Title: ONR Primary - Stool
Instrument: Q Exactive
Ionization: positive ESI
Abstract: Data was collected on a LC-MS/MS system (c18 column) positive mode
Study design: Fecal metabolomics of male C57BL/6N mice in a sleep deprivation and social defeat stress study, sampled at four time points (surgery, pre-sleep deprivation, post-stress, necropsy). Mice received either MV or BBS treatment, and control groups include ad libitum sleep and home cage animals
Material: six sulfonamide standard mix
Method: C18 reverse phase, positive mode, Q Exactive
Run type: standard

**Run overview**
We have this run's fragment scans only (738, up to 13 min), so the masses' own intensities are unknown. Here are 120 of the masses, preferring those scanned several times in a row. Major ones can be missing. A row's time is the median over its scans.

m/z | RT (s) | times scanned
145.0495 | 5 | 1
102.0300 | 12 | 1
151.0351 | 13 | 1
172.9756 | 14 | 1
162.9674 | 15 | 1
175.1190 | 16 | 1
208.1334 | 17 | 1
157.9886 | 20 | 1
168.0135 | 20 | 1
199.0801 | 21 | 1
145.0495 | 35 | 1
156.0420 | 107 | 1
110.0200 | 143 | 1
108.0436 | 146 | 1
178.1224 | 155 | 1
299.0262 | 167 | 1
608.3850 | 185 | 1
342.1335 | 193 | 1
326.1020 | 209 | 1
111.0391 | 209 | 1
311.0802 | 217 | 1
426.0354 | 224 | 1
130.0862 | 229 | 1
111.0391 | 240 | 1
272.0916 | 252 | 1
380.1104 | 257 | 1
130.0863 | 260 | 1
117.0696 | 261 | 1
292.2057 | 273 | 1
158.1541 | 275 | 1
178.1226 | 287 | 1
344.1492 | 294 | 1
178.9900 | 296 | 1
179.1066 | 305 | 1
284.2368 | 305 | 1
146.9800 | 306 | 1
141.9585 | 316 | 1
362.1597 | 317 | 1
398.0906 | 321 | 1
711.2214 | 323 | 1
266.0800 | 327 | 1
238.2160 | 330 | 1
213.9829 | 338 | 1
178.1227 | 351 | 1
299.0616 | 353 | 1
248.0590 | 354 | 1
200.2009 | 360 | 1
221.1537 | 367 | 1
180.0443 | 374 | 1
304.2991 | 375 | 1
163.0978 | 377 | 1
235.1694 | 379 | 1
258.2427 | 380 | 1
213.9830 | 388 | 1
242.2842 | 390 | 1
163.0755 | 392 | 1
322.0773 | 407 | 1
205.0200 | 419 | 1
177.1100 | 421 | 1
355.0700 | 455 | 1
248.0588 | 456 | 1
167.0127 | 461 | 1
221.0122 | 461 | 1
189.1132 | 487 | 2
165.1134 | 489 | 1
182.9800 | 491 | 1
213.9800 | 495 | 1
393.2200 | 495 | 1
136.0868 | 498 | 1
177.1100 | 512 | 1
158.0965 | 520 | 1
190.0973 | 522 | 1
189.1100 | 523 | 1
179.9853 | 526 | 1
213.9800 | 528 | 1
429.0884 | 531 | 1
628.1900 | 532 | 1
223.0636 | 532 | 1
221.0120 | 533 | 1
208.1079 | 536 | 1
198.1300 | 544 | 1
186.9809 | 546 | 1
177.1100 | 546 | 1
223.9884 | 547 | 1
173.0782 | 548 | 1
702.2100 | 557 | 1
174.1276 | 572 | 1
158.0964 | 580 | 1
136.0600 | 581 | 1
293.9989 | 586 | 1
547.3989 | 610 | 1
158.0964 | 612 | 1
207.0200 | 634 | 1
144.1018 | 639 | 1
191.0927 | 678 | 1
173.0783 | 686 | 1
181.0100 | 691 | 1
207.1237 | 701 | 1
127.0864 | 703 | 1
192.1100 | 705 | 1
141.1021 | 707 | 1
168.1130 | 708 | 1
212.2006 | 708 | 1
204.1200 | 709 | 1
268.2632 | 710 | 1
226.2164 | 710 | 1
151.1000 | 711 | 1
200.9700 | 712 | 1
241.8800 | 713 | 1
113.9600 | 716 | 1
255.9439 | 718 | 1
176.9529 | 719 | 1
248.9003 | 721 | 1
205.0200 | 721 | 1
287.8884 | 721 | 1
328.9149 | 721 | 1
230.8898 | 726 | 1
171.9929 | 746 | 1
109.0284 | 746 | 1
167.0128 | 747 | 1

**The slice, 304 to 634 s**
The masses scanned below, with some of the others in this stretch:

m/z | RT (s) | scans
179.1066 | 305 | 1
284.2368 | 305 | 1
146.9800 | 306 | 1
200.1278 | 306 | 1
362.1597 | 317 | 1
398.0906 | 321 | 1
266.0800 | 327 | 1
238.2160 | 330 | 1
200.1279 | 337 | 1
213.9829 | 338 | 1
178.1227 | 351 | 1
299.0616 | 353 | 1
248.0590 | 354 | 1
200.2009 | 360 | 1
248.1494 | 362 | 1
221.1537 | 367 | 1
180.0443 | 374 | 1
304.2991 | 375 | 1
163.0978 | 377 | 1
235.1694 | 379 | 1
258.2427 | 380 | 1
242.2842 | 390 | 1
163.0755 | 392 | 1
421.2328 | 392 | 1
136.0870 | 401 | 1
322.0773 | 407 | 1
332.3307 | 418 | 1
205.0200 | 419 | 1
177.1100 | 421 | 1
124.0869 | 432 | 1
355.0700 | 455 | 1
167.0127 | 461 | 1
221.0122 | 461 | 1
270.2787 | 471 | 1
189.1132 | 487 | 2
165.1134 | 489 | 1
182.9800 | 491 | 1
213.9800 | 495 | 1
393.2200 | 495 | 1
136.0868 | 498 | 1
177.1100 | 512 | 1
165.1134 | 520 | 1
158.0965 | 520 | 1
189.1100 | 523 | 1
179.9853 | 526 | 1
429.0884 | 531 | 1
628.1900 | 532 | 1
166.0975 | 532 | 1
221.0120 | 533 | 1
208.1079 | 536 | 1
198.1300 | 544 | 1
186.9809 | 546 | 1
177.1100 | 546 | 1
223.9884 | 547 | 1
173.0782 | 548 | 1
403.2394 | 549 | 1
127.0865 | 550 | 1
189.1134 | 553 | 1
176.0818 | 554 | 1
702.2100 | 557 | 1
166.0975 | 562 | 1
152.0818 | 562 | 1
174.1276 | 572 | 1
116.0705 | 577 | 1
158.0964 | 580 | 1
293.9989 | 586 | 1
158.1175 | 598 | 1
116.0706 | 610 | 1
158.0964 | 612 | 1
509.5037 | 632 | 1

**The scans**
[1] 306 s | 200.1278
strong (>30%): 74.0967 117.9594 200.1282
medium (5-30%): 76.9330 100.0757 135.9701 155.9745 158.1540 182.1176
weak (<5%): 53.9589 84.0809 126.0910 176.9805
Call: Ion formula C10H18NO3+; adduct and structure open.

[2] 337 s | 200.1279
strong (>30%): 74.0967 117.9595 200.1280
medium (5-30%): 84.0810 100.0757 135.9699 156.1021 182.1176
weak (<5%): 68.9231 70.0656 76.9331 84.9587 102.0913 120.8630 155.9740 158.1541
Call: Ion formula C10H18NO3+; adduct and structure open. (p = 1.00).
Assigned peaks:
200.1280 C10H18NO3+ (precursor)
182.1176 C10H16NO2+
156.1021 C8H14NO2+
102.0913 C5H12NO+
100.0757 C5H10NO+
84.0810 C5H10N+
74.0967 C4H12N+
70.0656 C4H8N+

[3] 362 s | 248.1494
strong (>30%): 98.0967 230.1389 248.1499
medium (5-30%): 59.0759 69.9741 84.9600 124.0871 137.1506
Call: Neutral losses: H2O to 230.1389. Ranked ion formulas (unconfirmed): C11H22NO5+ 0.92. If right, neutral C11H21NO5, [M+H]+. Under C11H22NO5+: peaks explained: 230.1389 C11H20NO4+, 98.0967 C6H12N+.

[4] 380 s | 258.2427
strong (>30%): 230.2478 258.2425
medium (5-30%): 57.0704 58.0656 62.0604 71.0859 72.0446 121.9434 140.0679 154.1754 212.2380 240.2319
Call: Ion C15H32NO2+, likely [M+H]+ of C15H31NO2; structure open. (p = 0.91). Class: Carboxylic acids and derivatives.
Structure candidates for C15H31NO2 [M+H]+, most likely first:
CCCCCCCCCCCCN(C=O)CCO (in silico) 20%
none of these 80%
Assigned peaks:
258.2425 C15H32NO2+ (precursor)
240.2319 C15H30NO+
230.2478 C14H32NO+
212.2380 C14H30N+
72.0446 C3H6NO+
71.0859 C5H11+
62.0604 C2H8NO+
58.0656 C3H8N+
57.0704 C4H9+

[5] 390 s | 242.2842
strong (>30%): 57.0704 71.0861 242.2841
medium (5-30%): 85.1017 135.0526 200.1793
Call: Ion formula C16H36N+; adduct and structure open. (p = 1.00). Class: Organonitrogen compounds.
Assigned peaks:
242.2841 C16H36N+ (precursor)
85.1017 C6H13+
71.0861 C5H11+
57.0704 C4H9+

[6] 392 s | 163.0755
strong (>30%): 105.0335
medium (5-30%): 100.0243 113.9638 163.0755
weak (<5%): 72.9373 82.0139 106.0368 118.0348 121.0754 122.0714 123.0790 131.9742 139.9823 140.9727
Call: Ion formula C10H11O2+; adduct and structure open. (p = 0.94).
Assigned peaks:
163.0755 C10H11O2+ (precursor)
105.0335 C7H5O+

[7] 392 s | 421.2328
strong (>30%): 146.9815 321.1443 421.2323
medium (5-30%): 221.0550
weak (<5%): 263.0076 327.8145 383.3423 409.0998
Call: Ion C18H39NaO7P+, likely [M+Na]+ of C18H39O7P; structure open. (p = 0.98). Class: Organic phosphoric acids and derivatives.
Structure candidates for C18H39O7P [M+Na]+, most likely first:
Tri(butoxyethyl)phosphate, CCCCOCCOP(=O)(OCCOCCCC)OCCOCCCC 17%
none of these 83%
Assigned peaks:
421.2323 C18H39NaO7P+ (precursor)
321.1443 C12H27NaO6P+
221.0550 C6H15NaO5P+
146.9815 C2H5NaO4P+

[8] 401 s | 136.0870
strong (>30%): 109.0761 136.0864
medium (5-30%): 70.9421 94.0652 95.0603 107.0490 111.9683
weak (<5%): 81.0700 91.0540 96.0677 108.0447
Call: Ion formula C7H10N3+; adduct and structure open. (p = 1.00).
Assigned peaks:
136.0864 C7H10N3+ (precursor)
109.0761 C6H9N2+
95.0603 C5H7N2+
94.0652 C6H8N+
81.0700 C6H9+

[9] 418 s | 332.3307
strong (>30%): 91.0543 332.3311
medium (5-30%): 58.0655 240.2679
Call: [M]+ of C23H42N: Benzyl-dimethyl-tetradecylammonium, CCCCCCCCCCCCCC[N+](C)(C)Cc1ccccc1, or an isomer much like it. (p = 0.97). Class: Benzene and substituted derivatives.
Assigned peaks:
332.3311 C23H42N+ (precursor)
240.2679 C16H34N+
91.0543 C7H7+
58.0655 C3H8N+

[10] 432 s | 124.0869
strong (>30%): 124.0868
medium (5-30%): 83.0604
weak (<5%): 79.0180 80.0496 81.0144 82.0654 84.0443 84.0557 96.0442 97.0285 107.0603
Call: Ion formula C6H10N3+; adduct and structure open. (p = 1.00).
Assigned peaks:
124.0868 C6H10N3+ (precursor)
107.0603 C6H7N2+
84.0557 C3H6N3+
83.0604 C4H7N2+
82.0654 C5H8N+
80.0496 C5H6N+

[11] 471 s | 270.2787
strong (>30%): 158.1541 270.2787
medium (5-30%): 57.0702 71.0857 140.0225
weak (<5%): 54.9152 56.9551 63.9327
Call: Ion C17H36NO+, likely [M+H]+ of C17H35NO; structure open. (p = 0.96).
Structure candidates for C17H35NO [M+H]+, most likely first:
N,N-bis(2-ethylhexyl)formamide, CCCCC(CC)CN(C=O)CC(CC)CCCC 28%
N,N-dioctylformamide, CCCCCCCCN(C=O)CCCCCCCC 6%
N-octylnonanamide, CCCCCCCCNC(=O)CCCCCCCC 4%
none of these 62%
Assigned peaks:
270.2787 C17H36NO+ (precursor)
158.1541 C9H20NO+
71.0857 C5H11+
57.0702 C4H9+

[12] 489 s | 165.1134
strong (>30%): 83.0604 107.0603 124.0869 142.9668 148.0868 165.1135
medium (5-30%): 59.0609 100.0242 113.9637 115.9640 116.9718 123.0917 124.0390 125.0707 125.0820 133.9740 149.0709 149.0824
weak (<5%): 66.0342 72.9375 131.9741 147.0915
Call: Ion formula C8H13N4+; adduct and structure open. (p = 1.00).
Assigned peaks:
165.1135 C8H13N4+ (precursor)
149.0824 C7H9N4+
148.0868 C8H10N3+
125.0820 C5H9N4+
124.0869 C6H10N3+
123.0917 C7H11N2+
107.0603 C6H7N2+
83.0604 C4H7N2+
59.0609 C2H7N2+

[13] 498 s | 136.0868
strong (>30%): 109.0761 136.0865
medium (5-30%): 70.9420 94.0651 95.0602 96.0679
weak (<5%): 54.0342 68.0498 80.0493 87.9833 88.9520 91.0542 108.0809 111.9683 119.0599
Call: Ion formula C7H10N3+; adduct and structure open. (p = 1.00).
Assigned peaks:
136.0865 C7H10N3+ (precursor)
119.0599 C7H7N2+
109.0761 C6H9N2+
95.0602 C5H7N2+
94.0651 C6H8N+
80.0493 C5H6N+
54.0342 C3H4N+

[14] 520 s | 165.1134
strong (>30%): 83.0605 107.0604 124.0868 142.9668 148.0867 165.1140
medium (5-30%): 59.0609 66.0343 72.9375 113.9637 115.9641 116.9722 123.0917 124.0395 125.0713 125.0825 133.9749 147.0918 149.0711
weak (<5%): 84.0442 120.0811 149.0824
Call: Ion formula C8H13N4+; adduct and structure open. (p = 1.00).
Assigned peaks:
165.1140 C8H13N4+ (precursor)
149.0824 C7H9N4+
148.0867 C8H10N3+
125.0825 C5H9N4+
124.0868 C6H10N3+
123.0917 C7H11N2+
107.0604 C6H7N2+
83.0605 C4H7N2+
66.0343 C4H4N+
59.0609 C2H7N2+

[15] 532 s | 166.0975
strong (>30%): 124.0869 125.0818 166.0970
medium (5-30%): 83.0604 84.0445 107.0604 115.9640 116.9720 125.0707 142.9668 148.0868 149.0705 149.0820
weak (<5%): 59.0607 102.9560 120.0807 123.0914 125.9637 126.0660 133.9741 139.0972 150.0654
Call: Ion C8H12N3O+, likely [M+H]+ of C8H11N3O; structure open. (p = 0.97).
Assigned peaks:
166.0970 C8H12N3O+ (precursor)
149.0705 C8H9N2O+
148.0868 C8H10N3+
125.0707 C6H9N2O+
124.0869 C6H10N3+
123.0914 C7H11N2+
107.0604 C6H7N2+
84.0445 C4H6NO+
83.0604 C4H7N2+
59.0607 C2H7N2+

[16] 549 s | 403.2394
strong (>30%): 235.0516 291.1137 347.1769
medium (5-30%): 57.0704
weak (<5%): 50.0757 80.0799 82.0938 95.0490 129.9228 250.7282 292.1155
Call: Ion C24H36O3P+, likely [M+H]+ of C24H35O3P; structure open. (p = 0.97). Class: Benzene and substituted derivatives.
Structure candidates for C24H35O3P [M+H]+, most likely first:
CC(C)(C)c1ccc(OP(O)Oc2ccc(C(C)(C)C)cc2C(C)(C)C)cc1 12%
CC(C)(C)c1ccc(OP(O)Oc2ccccc2C(C)(C)C)c(C(C)(C)C)c1 9%
CCCCOP(Oc1ccc(C(C)(C)C)cc1)Oc1ccc(C(C)(C)C)cc1 (in silico) 4%
none of these 75%
Assigned peaks:
347.1769 C20H28O3P+
291.1137 C16H20O3P+
235.0516 C12H12O3P+
57.0704 C4H9+

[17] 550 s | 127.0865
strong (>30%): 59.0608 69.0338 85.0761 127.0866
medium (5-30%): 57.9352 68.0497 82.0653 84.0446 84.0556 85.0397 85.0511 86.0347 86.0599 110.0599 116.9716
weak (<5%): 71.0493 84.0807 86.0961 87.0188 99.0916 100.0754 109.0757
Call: Ion formula C6H11N2O+; adduct and structure open. (p = 1.00).
Assigned peaks:
127.0866 C6H11N2O+ (precursor)
110.0599 C6H8NO+
109.0757 C6H9N2+
100.0754 C5H10NO+
99.0916 C5H11N2+
86.0599 C4H8NO+
85.0761 C4H9N2+
85.0397 C3H5N2O+
84.0807 C5H10N+
84.0446 C4H6NO+
82.0653 C5H8N+
71.0493 C4H7O+
69.0338 C4H5O+
68.0497 C4H6N+
59.0608 C2H7N2+

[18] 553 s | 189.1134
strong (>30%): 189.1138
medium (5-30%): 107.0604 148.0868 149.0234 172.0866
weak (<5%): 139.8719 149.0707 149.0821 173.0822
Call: Ion formula C10H13N4+; adduct and structure open. (p = 0.99).
Assigned peaks:
189.1138 C10H13N4+ (precursor)
173.0822 C9H9N4+
172.0866 C10H10N3+
149.0821 C7H9N4+
148.0868 C8H10N3+
107.0604 C6H7N2+

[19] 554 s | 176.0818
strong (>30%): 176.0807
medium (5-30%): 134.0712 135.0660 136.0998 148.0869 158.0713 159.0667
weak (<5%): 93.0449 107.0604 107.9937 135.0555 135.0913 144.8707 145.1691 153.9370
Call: Ion formula C9H10N3O+; adduct and structure open. (p = 0.93).
Assigned peaks:
176.0807 C9H10N3O+ (precursor)
158.0713 C9H8N3+
148.0869 C8H10N3+
135.0555 C7H7N2O+
134.0712 C7H8N3+
107.0604 C6H7N2+
93.0449 C5H5N2+

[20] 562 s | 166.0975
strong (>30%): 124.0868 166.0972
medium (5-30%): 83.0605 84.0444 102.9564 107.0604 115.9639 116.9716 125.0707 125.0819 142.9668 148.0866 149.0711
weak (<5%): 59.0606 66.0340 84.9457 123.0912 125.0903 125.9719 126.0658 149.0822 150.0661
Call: Ion formula C8H12N3O+; adduct and structure open. (p = 1.00).
Assigned peaks:
166.0972 C8H12N3O+ (precursor)
150.0661 C7H8N3O+
149.0711 C8H9N2O+
148.0866 C8H10N3+
125.0707 C6H9N2O+
124.0868 C6H10N3+
107.0604 C6H7N2+
84.0444 C4H6NO+
83.0605 C4H7N2+

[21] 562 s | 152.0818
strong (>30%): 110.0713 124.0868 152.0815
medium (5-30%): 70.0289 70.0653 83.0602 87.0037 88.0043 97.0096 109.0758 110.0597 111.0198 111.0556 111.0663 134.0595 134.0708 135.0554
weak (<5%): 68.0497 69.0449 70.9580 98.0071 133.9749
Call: Ion formula C7H10N3O+; adduct and structure open. (p = 1.00).
Assigned peaks:
152.0815 C7H10N3O+ (precursor)
135.0554 C7H7N2O+
134.0708 C7H8N3+
124.0868 C6H10N3+
111.0556 C5H7N2O+
110.0713 C5H8N3+
110.0597 C6H8NO+
109.0758 C6H9N2+
83.0602 C4H7N2+
70.0653 C4H8N+
70.0289 C3H4NO+
69.0449 C3H5N2+
68.0497 C4H6N+

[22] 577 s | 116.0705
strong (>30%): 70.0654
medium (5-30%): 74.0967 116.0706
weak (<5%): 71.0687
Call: Ion C5H10NO2+, likely [M+H]+ of C5H9NO2; structure open. (p = 0.96). Class: Carboxylic acids and derivatives.
Structure candidates for C5H9NO2 [M+H]+, most likely first:
Proline, O=C(O)C1CCCN1 38%
2-amino-3-methylbut-3-enoic acid, C=C(C)C(N)C(=O)O 5%
Allylglycine, C=CCC(N)C(=O)O 4%
none of these 53%
Assigned peaks:
116.0706 C5H10NO2+ (precursor)
70.0654 C4H8N+

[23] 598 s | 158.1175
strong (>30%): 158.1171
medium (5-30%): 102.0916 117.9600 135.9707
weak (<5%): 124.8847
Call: Ion C8H16NO2+, likely [M+H]+ of C8H15NO2; structure open. (p = 0.90).
Assigned peaks:
158.1171 C8H16NO2+ (precursor)
102.0916 C5H12NO+

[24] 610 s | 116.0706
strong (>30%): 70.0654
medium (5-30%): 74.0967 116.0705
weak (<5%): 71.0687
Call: Ion C5H10NO2+, likely [M+H]+ of C5H9NO2; structure open. (p = 0.95). Class: Carboxylic acids and derivatives.
Structure candidates for C5H9NO2 [M+H]+, most likely first:
Proline, O=C(O)C1CCCN1 39%
2-amino-3-methylbut-3-enoic acid, C=C(C)C(N)C(=O)O 5%
Allylglycine, C=CCC(N)C(=O)O 4%
none of these 52%
Assigned peaks:
116.0705 C5H10NO2+ (precursor)
70.0654 C4H8N+

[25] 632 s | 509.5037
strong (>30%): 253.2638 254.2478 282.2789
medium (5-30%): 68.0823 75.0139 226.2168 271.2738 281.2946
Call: Ion C32H65N2O2+, likely [M+H]+ of C32H64N2O2; structure open. (p = 0.92). Class: Fatty Acyls.
Structure candidates for C32H64N2O2 [M+H]+, most likely first:
N-[2-(tetradecanoylamino)ethyl]hexadecanamide, CCCCCCCCCCCCCCCC(=O)NCCNC(=O)CCCCCCCCCCCCC 50%
none of these 50%
Assigned peaks:
282.2789 C18H36NO+
281.2946 C18H37N2+
271.2738 C16H35N2O+
254.2478 C16H32NO+
253.2638 C16H33N2+
226.2168 C14H28NO+

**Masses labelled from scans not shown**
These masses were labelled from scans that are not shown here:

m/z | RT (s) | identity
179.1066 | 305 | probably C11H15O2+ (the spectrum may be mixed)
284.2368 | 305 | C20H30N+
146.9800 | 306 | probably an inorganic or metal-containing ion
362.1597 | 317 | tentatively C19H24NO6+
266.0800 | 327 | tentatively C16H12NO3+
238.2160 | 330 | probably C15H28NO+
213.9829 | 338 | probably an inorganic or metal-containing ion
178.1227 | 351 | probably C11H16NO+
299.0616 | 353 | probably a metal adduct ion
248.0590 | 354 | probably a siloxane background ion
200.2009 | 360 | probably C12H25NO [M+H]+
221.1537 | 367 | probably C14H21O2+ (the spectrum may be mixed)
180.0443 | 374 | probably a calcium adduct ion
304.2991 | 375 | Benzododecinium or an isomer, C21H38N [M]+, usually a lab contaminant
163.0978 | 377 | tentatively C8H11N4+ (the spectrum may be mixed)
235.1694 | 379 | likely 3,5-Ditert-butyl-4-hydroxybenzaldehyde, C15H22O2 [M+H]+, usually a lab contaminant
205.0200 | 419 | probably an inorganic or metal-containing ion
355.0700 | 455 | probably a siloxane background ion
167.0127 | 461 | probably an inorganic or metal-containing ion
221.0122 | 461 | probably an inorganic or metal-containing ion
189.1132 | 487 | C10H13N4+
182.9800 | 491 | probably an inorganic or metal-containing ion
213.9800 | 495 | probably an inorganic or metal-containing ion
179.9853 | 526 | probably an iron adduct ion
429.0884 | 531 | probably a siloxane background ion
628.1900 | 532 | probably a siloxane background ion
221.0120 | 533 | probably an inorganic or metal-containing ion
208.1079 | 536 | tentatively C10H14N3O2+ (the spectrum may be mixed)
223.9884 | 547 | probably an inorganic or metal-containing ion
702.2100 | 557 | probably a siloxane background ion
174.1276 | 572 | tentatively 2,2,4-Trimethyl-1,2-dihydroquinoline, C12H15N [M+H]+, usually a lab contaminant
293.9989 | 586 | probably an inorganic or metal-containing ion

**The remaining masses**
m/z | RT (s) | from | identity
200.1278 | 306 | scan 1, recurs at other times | probably C10H18NO3+ (perhaps background, or a peak's tail)
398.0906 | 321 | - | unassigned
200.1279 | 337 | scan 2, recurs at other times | C10H18NO3+ (perhaps background, or a peak's tail)
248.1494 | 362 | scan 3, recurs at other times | unassigned (perhaps background, or a peak's tail)
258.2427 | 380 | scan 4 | probably C15H31NO2 [M+H]+
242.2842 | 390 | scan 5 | C16H36N+
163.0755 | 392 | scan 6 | C10H11O2+
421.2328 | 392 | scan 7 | probably C18H39O7P [M+Na]+
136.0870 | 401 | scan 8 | C7H10N3+
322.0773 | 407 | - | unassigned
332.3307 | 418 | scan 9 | Benzyl-dimethyl-tetradecylammonium or an isomer, C23H42N [M]+, usually a lab contaminant
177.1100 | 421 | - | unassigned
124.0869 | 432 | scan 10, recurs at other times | C6H10N3+ (perhaps background, or a peak's tail)
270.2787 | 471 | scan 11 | probably C17H35NO [M+H]+
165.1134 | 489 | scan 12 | C8H13N4+
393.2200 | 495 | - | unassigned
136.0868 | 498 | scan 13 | C7H10N3+
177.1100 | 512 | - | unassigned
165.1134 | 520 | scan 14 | C8H13N4+
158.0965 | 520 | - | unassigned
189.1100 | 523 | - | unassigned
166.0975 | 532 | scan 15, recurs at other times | probably C8H11N3O [M+H]+ (perhaps background, or a peak's tail)
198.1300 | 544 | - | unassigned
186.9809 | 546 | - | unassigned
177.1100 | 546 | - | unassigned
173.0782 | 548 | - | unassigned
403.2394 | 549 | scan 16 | probably C24H35O3P [M+H]+
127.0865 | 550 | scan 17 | C6H11N2O+
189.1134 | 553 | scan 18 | C10H13N4+
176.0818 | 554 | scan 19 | C9H10N3O+
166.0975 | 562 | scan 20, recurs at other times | C8H12N3O+ (perhaps background, or a peak's tail)
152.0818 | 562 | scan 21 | C7H10N3O+
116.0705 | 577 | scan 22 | probably C5H9NO2 [M+H]+
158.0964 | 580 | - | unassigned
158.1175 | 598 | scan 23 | probably C8H15NO2 [M+H]+
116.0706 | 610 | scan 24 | probably C5H9NO2 [M+H]+
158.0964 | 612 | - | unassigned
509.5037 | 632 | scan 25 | probably C32H64N2O2 [M+H]+